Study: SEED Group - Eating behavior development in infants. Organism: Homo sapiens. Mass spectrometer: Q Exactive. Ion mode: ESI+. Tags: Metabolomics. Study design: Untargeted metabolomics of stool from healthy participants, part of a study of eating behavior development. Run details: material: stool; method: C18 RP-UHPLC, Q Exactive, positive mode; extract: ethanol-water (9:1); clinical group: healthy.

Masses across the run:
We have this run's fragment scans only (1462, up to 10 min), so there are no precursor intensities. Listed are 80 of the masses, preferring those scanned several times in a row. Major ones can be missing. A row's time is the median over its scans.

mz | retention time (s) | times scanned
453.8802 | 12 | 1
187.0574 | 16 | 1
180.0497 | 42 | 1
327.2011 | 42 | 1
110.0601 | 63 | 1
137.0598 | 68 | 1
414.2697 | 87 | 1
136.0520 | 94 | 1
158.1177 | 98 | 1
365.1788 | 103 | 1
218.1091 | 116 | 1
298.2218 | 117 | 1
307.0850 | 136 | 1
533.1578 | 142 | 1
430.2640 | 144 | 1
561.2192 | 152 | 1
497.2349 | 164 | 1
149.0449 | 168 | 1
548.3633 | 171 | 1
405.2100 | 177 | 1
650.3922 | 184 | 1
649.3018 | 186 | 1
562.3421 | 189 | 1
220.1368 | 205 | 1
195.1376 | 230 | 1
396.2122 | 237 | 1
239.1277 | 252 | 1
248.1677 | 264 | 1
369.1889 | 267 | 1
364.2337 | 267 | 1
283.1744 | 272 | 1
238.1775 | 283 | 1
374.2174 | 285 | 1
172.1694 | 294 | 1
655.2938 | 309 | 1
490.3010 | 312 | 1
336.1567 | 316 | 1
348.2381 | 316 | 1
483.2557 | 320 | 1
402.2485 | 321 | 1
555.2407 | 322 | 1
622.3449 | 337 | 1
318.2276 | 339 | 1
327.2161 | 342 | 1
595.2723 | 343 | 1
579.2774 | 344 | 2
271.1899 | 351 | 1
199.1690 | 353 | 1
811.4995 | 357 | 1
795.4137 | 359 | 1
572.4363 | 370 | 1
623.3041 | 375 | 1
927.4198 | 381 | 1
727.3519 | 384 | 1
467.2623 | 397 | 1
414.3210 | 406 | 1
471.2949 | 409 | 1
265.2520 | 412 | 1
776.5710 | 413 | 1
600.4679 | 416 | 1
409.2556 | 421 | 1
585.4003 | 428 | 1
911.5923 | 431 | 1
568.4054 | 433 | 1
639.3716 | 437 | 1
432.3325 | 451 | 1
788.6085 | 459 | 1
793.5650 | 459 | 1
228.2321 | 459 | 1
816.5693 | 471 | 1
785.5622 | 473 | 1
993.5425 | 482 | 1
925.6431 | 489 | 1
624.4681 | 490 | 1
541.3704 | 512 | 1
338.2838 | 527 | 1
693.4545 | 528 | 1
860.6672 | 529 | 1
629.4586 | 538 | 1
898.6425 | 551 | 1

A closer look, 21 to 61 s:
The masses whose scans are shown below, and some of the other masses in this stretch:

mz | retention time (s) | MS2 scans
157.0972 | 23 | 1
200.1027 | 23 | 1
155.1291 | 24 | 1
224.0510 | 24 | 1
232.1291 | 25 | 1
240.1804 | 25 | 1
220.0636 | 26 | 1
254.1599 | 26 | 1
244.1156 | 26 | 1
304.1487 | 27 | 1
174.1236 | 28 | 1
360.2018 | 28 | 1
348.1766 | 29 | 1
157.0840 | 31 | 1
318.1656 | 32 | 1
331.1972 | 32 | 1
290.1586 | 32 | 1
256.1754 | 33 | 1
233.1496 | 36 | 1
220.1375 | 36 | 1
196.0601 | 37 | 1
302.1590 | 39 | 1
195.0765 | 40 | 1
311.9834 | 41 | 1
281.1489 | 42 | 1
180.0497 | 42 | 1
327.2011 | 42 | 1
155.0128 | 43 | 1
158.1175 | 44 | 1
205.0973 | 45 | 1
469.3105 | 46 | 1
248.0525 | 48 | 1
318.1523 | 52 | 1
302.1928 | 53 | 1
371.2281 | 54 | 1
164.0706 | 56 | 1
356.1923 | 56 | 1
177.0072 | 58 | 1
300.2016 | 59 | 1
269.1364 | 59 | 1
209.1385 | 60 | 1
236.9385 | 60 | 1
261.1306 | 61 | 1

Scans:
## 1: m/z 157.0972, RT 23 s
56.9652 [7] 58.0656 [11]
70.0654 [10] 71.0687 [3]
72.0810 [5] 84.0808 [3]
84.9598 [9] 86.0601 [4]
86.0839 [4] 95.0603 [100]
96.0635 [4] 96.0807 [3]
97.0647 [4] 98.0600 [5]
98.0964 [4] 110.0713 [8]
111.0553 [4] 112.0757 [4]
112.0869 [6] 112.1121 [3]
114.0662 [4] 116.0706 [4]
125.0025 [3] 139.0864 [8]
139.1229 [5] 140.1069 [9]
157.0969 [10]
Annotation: Likely formula C7H12N2O2 ([M+H]+, ion C7H13N2O2+).
Annotated peaks:
m/z 58.0656 C3H8N+
m/z 70.0654 C4H8N+
m/z 72.0810 C4H10N+
m/z 95.0603 C5H7N2+
m/z 98.0600 C5H8NO+
m/z 98.0964 C6H12N+
m/z 111.0553 C5H7N2O+
m/z 139.0864 C7H11N2O+
m/z 157.0969 C7H13N2O2+ precursor

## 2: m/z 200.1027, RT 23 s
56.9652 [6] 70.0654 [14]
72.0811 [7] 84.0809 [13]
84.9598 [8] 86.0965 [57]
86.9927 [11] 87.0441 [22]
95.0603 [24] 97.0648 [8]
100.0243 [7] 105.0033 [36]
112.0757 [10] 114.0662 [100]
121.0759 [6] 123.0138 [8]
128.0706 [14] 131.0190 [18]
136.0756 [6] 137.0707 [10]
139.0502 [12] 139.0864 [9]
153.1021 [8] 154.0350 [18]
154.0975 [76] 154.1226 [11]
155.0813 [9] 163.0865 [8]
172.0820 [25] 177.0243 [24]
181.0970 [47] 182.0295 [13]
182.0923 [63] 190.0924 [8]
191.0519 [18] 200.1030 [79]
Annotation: Likely formula C8H13N3O3 ([M+H]+, ion C8H14N3O3+).
Possible structures for C8H13N3O3 [M+H]+ (probability):
4-(2-imino-3-methyl-5-oxoimidazolidin-1-yl)butanoic acid, CN1CC(=O)N(CCCC(=O)O)C1=N, p=0.14
other, p=0.86
Annotated peaks:
m/z 70.0654 C4H8N+
m/z 72.0811 C4H10N+
m/z 84.0809 C5H10N+
m/z 86.0965 C5H12N+
m/z 87.0441 C4H7O2+
m/z 95.0603 C5H7N2+
m/z 112.0757 C6H10NO+
m/z 114.0662 C4H8N3O+
m/z 121.0759 C7H9N2+
m/z 128.0706 C6H10NO2+
m/z 137.0707 C7H9N2O+
m/z 139.0502 C6H7N2O2+
m/z 139.0864 C7H11N2O+
m/z 154.0975 C7H12N3O+
m/z 155.0813 C7H11N2O2+
m/z 182.0923 C8H12N3O2+
m/z 200.1030 C8H14N3O3+ precursor

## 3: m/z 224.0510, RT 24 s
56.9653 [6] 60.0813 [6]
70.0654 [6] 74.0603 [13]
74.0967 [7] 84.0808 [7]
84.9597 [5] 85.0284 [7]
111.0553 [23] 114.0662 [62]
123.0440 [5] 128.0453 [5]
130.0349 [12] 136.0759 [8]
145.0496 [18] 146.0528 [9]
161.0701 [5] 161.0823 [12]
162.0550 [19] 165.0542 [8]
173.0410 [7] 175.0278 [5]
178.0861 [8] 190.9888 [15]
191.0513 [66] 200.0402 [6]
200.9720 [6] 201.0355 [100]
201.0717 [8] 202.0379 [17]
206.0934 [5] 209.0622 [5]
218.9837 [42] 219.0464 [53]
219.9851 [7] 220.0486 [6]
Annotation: Small ions: 136.0759 C8H10NO+, 123.0440 C7H7O2+, 85.0284 C4H5O2+, 84.0808 C5H10N+, 70.0654 C4H8N+.

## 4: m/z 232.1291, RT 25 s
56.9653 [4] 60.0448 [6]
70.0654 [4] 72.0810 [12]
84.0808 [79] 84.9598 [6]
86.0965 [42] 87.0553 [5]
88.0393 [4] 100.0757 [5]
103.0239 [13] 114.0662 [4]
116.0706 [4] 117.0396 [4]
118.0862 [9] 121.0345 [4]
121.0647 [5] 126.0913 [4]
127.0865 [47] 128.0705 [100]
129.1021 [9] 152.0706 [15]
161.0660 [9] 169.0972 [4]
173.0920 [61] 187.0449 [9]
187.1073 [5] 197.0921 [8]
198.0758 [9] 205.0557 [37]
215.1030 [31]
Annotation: [M+H]+ of C9H17N3O4; best candidate, uncertain: N-acetylhomocitrulline, CC(=O)NC(CCCCNC(N)=O)C(=O)O. Class: Carboxylic acids and derivatives.
Possible structures for C9H17N3O4 [M+H]+ (probability):
N-acetylhomocitrulline, CC(=O)NC(CCCCNC(N)=O)C(=O)O, p=0.54
6-acetamido-2-(carbamoylamino)hexanoic acid, CC(=O)NCCCCC(NC(N)=O)C(=O)O, p=0.04
other, p=0.42
Annotated peaks:
m/z 60.0448 C2H6NO+
m/z 70.0654 C4H8N+
m/z 72.0810 C4H10N+
m/z 84.0808 C5H10N+
m/z 86.0965 C5H12N+
m/z 87.0553 C3H7N2O+
m/z 88.0393 C3H6NO2+
m/z 100.0757 C5H10NO+
m/z 114.0662 C4H8N3O+
m/z 118.0862 C5H12NO2+
m/z 121.0647 C8H9O+
m/z 127.0865 C6H11N2O+
m/z 128.0705 C6H10NO2+
m/z 129.1021 C6H13N2O+
m/z 152.0706 C8H10NO2+
m/z 173.0920 C7H13N2O3+
m/z 187.1073 C8H15N2O3+
m/z 197.0921 C9H13N2O3+
m/z 215.1030 C9H15N2O4+

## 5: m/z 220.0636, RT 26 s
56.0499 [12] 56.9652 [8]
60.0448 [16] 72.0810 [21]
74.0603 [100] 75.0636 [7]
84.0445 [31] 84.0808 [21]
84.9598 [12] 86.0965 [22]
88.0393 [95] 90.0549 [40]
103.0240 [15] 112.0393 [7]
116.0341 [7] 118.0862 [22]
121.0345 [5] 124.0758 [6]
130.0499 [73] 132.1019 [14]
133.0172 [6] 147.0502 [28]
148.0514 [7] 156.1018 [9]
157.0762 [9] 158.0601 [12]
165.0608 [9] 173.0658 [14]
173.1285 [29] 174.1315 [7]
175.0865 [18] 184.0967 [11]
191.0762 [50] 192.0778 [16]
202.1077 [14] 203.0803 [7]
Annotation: Likely formula C8H13NO4S ([M+H]+, ion C8H14NO4S+).
Possible structures for C8H13NO4S [M+H]+ (probability):
N-acetyl-S-(1Z)-propenyl-cysteine-sulfoxide, CC=CS(=O)CC(NC(C)=O)C(=O)O, p=0.14
N-acetylalliin, C=CCS(=O)CC(NC(C)=O)C(=O)O, p=0.12
2-acetamido-3-(3-oxopropylsulfanyl)propanoic acid, CC(=O)NC(CSCCC=O)C(=O)O, p=0.04
other, p=0.70
Annotated peaks:
m/z 56.0499 C3H6N+
m/z 60.0448 C2H6NO+
m/z 72.0810 C4H10N+
m/z 74.0603 C3H8NO+
m/z 84.0445 C4H6NO+
m/z 84.0808 C5H10N+
m/z 86.0965 C5H12N+
m/z 88.0393 C3H6NO2+
m/z 90.0549 C3H8NO2+
m/z 112.0393 C5H6NO2+
m/z 116.0341 C4H6NO3+
m/z 118.0862 C5H12NO2+
m/z 124.0758 C7H10NO+
m/z 130.0499 C5H8NO3+
m/z 132.1019 C6H14NO2+
m/z 156.1018 C8H14NO2+

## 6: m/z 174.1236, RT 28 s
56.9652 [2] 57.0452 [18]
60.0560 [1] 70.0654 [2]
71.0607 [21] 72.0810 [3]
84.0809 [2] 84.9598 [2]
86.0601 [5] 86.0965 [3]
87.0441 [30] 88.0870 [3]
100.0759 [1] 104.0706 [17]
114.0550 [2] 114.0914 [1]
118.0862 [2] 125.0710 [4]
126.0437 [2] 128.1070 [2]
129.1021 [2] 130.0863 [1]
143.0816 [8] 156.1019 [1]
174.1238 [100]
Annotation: Likely formula C7H15N3O2 ([M+H]+, ion C7H16N3O2+). Class: Carboxylic acids and derivatives.
Possible structures for C7H15N3O2 [M+H]+ (probability):
CN=C(NC)NCCCC(=O)O (in silico), p=0.21
other, p=0.79
Annotated peaks:
m/z 57.0452 C2H5N2+
m/z 70.0654 C4H8N+
m/z 71.0607 C3H7N2+
m/z 72.0810 C4H10N+
m/z 84.0809 C5H10N+
m/z 86.0601 C4H8NO+
m/z 86.0965 C5H12N+
m/z 87.0441 C4H7O2+
m/z 88.0870 C3H10N3+
m/z 104.0706 C4H10NO2+
m/z 114.0550 C5H8NO2+
m/z 114.0914 C6H12NO+
m/z 118.0862 C5H12NO2+
m/z 125.0710 C6H9N2O+
m/z 129.1021 C6H13N2O+
m/z 143.0816 C6H11N2O2+
m/z 174.1238 C7H16N3O2+ precursor

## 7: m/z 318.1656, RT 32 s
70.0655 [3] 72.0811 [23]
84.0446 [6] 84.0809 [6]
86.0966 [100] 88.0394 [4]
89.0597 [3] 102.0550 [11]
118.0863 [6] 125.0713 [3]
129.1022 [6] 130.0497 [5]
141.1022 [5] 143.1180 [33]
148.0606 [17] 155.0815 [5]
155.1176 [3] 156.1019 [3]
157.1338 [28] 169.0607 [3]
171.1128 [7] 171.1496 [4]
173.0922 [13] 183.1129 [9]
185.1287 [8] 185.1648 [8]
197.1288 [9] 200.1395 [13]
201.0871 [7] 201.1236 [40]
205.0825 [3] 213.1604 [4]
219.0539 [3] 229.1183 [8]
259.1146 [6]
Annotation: Likely formula C13H23N3O6 ([M+H]+, ion C13H24N3O6+). Class: Polypeptides.
Annotated peaks:
m/z 72.0811 C4H10N+
m/z 84.0446 C4H6NO+
m/z 84.0809 C5H10N+
m/z 86.0966 C5H12N+
m/z 102.0550 C4H8NO2+
m/z 118.0863 C5H12NO2+
m/z 129.1022 C6H13N2O+
m/z 130.0497 C5H8NO3+
m/z 141.1022 C7H13N2O+
m/z 143.1180 C7H15N2O+
m/z 148.0606 C5H10NO4+
m/z 155.0815 C7H11N2O2+
m/z 157.1338 C8H17N2O+
m/z 171.1128 C8H15N2O2+
m/z 173.0922 C7H13N2O3+
m/z 183.1129 C9H15N2O2+
m/z 185.1287 C9H17N2O2+
m/z 185.1648 C10H21N2O+
m/z 197.1288 C10H17N2O2+
m/z 200.1395 C9H18N3O2+
m/z 201.0871 C8H13N2O4+
m/z 201.1236 C9H17N2O3+
m/z 229.1183 C10H17N2O4+

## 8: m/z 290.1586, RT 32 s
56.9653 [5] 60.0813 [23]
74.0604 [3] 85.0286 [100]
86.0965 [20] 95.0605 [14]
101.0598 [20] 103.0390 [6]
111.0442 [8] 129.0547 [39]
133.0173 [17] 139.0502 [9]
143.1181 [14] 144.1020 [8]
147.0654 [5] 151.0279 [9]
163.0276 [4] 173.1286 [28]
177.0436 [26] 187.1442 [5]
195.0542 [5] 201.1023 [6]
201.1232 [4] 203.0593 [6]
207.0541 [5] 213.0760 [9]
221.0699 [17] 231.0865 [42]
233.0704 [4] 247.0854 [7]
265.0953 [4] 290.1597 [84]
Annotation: Fragments are those of a acylcarnitine. Mass fits CAR 6:1;O2, C13H23NO6, as [M+H]+. Only the carbons, unsaturation and extra oxygens of the chain are known.
Annotated peaks:
m/z 60.0813 C3H10N+
m/z 85.0286 C4H5O2+
m/z 86.0965 C5H12N+
m/z 101.0598 C5H9O2+
m/z 103.0390 C4H7O3+
m/z 111.0442 C6H7O2+
m/z 129.0547 C6H9O3+
m/z 144.1020 C7H14NO2+
m/z 147.0654 C6H11O4+
m/z 213.0760 C10H13O5+
m/z 231.0865 C10H15O6+
m/z 290.1597 C13H24NO6+ precursor

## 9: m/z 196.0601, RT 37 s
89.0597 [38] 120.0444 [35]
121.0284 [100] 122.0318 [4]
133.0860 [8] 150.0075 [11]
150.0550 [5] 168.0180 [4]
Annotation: Likely formula C9H9NO4 ([M+H]+, ion C9H10NO4+). Class: Benzene and substituted derivatives.
Possible structures for C9H9NO4 [M+H]+ (probability):
Salicyluric acid, O=C(O)CNC(=O)c1ccccc1O, p=0.09
4-Hydroxyhippuric acid, O=C(O)CNC(=O)c1ccc(O)cc1, p=0.05
m-Hydroxyhippuric acid, O=C(O)CNC(=O)c1cccc(O)c1, p=0.04
other, p=0.82
Annotated peaks:
m/z 120.0444 C7H6NO+
m/z 121.0284 C7H5O2+
m/z 150.0550 C8H8NO2+

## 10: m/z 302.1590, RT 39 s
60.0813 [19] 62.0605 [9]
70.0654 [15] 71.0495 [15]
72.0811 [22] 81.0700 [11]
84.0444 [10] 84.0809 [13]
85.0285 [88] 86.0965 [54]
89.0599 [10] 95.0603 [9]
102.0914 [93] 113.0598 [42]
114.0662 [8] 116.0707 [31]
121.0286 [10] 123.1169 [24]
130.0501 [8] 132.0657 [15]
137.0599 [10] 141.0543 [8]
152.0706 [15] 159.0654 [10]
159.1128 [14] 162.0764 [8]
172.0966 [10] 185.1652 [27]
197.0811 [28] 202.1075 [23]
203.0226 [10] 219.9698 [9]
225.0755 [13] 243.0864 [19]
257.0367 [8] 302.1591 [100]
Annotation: CAR 7:2;O2, C14H23NO6, [M+H]+; acylcarnitine by its class-specific fragments.
Annotated peaks:
m/z 60.0813 C3H10N+
m/z 62.0605 C2H8NO+
m/z 70.0654 C4H8N+
m/z 71.0495 C4H7O+
m/z 72.0811 C4H10N+
m/z 81.0700 C6H9+
m/z 84.0444 C4H6NO+
m/z 84.0809 C5H10N+
m/z 85.0285 C4H5O2+
m/z 86.0965 C5H12N+
m/z 89.0599 C4H9O2+
m/z 102.0914 C5H12NO+
m/z 113.0598 C6H9O2+
m/z 116.0707 C5H10NO2+
m/z 121.0286 C7H5O2+
m/z 123.1169 C9H15+
m/z 130.0501 C5H8NO3+
m/z 132.0657 C5H10NO3+
m/z 137.0599 C8H9O2+
m/z 141.0543 C7H9O3+
m/z 152.0706 C8H10NO2+
m/z 159.0654 C7H11O4+
m/z 162.0764 C6H12NO4+
m/z 172.0966 C8H14NO3+
m/z 197.0811 C10H13O4+
m/z 202.1075 C9H16NO4+
m/z 225.0755 C11H13O5+
m/z 243.0864 C11H15O6+
m/z 302.1591 C14H24NO6+ precursor

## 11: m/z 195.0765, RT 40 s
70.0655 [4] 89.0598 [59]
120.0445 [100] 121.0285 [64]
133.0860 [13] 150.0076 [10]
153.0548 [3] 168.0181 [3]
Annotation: [M+H]+ of C9H10N2O3; best candidate, uncertain: 4-Aminohippuric acid, Nc1ccc(C(=O)NCC(=O)O)cc1.
Possible structures for C9H10N2O3 [M+H]+ (probability):
4-Aminohippuric acid, Nc1ccc(C(=O)NCC(=O)O)cc1, p=0.56
other, p=0.44
Annotated peaks:
m/z 70.0655 C4H8N+
m/z 120.0445 C7H6NO+
m/z 121.0285 C7H5O2+

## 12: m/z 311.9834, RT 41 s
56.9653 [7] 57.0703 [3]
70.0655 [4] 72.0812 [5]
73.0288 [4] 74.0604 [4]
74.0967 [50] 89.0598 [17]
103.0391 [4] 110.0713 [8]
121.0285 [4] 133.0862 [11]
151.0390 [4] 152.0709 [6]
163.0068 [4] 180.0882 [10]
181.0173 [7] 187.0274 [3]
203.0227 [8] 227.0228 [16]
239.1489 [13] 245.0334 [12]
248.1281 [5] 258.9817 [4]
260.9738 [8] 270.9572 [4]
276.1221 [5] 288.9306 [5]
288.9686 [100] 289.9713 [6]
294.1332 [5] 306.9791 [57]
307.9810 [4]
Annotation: Small ions: 110.0713 C5H8N3+, 89.0598 C4H9O2+, 74.0967 C4H12N+.

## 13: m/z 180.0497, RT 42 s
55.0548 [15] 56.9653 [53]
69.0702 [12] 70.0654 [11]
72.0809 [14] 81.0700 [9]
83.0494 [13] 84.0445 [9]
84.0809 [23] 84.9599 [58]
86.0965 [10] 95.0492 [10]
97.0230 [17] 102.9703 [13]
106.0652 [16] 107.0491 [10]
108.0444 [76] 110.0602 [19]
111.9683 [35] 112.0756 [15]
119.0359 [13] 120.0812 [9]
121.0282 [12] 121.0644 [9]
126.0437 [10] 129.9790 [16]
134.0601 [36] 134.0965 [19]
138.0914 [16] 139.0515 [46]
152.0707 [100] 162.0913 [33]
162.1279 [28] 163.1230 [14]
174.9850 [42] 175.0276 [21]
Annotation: Small ions: 120.0812 C8H10N+, 110.0602 C6H8NO+, 108.0444 C6H6NO+, 107.0491 C7H7O+, 106.0652 C7H8N+, 95.0492 C6H7O+, 81.0700 C6H9+, 55.0548 C4H7+.

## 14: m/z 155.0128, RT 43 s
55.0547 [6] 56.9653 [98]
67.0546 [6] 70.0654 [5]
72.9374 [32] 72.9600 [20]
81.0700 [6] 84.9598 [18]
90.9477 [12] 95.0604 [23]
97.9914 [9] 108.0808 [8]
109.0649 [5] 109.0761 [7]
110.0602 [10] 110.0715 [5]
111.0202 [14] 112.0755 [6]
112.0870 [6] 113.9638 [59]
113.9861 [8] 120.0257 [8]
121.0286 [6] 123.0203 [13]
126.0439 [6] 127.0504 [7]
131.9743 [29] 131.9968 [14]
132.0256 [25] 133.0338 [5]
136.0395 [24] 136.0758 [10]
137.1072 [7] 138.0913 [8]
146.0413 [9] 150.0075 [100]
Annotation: Reads as calcium adduct ion (CaC4H7N2O2+).

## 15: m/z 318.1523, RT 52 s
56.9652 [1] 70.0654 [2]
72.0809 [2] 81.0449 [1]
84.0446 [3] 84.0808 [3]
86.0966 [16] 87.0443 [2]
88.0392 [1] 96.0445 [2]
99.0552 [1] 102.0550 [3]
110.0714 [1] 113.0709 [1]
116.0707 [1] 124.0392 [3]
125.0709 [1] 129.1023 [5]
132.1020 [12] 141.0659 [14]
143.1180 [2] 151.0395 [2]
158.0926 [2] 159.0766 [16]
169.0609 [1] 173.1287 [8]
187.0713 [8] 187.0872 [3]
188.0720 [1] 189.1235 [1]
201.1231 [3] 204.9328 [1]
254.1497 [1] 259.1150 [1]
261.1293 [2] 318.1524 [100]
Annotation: Best ion formula, uncertain: C12H25NNaO7+. Another ion of the same compound would help confirm this.

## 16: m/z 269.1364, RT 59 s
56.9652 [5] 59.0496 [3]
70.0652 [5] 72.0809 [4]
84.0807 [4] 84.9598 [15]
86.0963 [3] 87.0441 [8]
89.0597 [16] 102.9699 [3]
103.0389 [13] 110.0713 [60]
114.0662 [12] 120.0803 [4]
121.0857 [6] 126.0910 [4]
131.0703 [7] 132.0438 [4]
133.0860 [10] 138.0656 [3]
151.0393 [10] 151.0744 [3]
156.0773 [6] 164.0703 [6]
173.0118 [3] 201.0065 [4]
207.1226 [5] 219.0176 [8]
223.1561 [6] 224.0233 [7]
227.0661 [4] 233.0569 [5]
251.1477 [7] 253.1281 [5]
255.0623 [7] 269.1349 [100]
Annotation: Small ions: 138.0656 C6H8N3O+, 131.0703 C6H11O3+, 121.0857 C5H13O3+, 120.0803 C8H10N+, 114.0662 C4H8N3O+, 110.0713 C5H8N3+, 103.0389 C4H7O3+, 89.0597 C4H9O2+, 87.0441 C4H7O2+, 86.0963 C5H12N+, 84.0807 C5H10N+, 72.0809 C4H10N+, 70.0652 C4H8N+.

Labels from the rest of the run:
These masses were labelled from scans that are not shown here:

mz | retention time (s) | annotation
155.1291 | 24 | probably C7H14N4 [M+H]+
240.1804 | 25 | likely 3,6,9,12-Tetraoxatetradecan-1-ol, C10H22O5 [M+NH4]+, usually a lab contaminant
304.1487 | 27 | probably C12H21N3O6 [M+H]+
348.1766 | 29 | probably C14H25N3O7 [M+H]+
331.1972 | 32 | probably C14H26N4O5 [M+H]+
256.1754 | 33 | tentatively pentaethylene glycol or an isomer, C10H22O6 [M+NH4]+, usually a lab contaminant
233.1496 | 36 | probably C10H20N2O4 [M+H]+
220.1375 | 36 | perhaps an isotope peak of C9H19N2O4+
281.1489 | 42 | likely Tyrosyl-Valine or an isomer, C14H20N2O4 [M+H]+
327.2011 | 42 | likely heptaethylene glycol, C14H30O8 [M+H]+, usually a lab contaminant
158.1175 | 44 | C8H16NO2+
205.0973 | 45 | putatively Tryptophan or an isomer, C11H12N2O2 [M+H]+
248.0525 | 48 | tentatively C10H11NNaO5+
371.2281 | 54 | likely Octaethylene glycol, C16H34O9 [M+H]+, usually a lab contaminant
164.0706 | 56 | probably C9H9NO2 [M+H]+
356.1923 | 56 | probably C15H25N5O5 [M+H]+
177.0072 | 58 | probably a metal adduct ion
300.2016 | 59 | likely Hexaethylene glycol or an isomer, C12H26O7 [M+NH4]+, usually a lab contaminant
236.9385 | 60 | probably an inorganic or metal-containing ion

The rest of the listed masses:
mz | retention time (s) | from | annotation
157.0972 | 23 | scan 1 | probably C7H12N2O2 [M+H]+
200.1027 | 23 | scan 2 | probably C8H13N3O3 [M+H]+
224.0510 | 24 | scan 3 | not assigned
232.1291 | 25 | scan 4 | tentatively N-acetylhomocitrulline, C9H17N3O4 [M+H]+
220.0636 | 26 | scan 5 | probably C8H13NO4S [M+H]+
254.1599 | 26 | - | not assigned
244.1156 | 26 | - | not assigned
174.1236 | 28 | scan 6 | probably C7H15N3O2 [M+H]+
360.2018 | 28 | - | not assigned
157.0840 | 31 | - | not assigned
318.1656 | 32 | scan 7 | probably C13H23N3O6 [M+H]+
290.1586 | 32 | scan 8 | CAR 6:1;O2, C13H23NO6 [M+H]+
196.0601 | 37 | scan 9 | probably C9H9NO4 [M+H]+
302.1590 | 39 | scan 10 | CAR 7:2;O2, C14H23NO6 [M+H]+
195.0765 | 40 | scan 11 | tentatively 4-Aminohippuric acid, C9H10N2O3 [M+H]+
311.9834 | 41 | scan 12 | not assigned
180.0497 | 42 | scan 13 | not assigned
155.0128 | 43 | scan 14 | probably a calcium adduct ion
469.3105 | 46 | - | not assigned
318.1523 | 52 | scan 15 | tentatively C12H25NNaO7+
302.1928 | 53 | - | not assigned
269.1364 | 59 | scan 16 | not assigned
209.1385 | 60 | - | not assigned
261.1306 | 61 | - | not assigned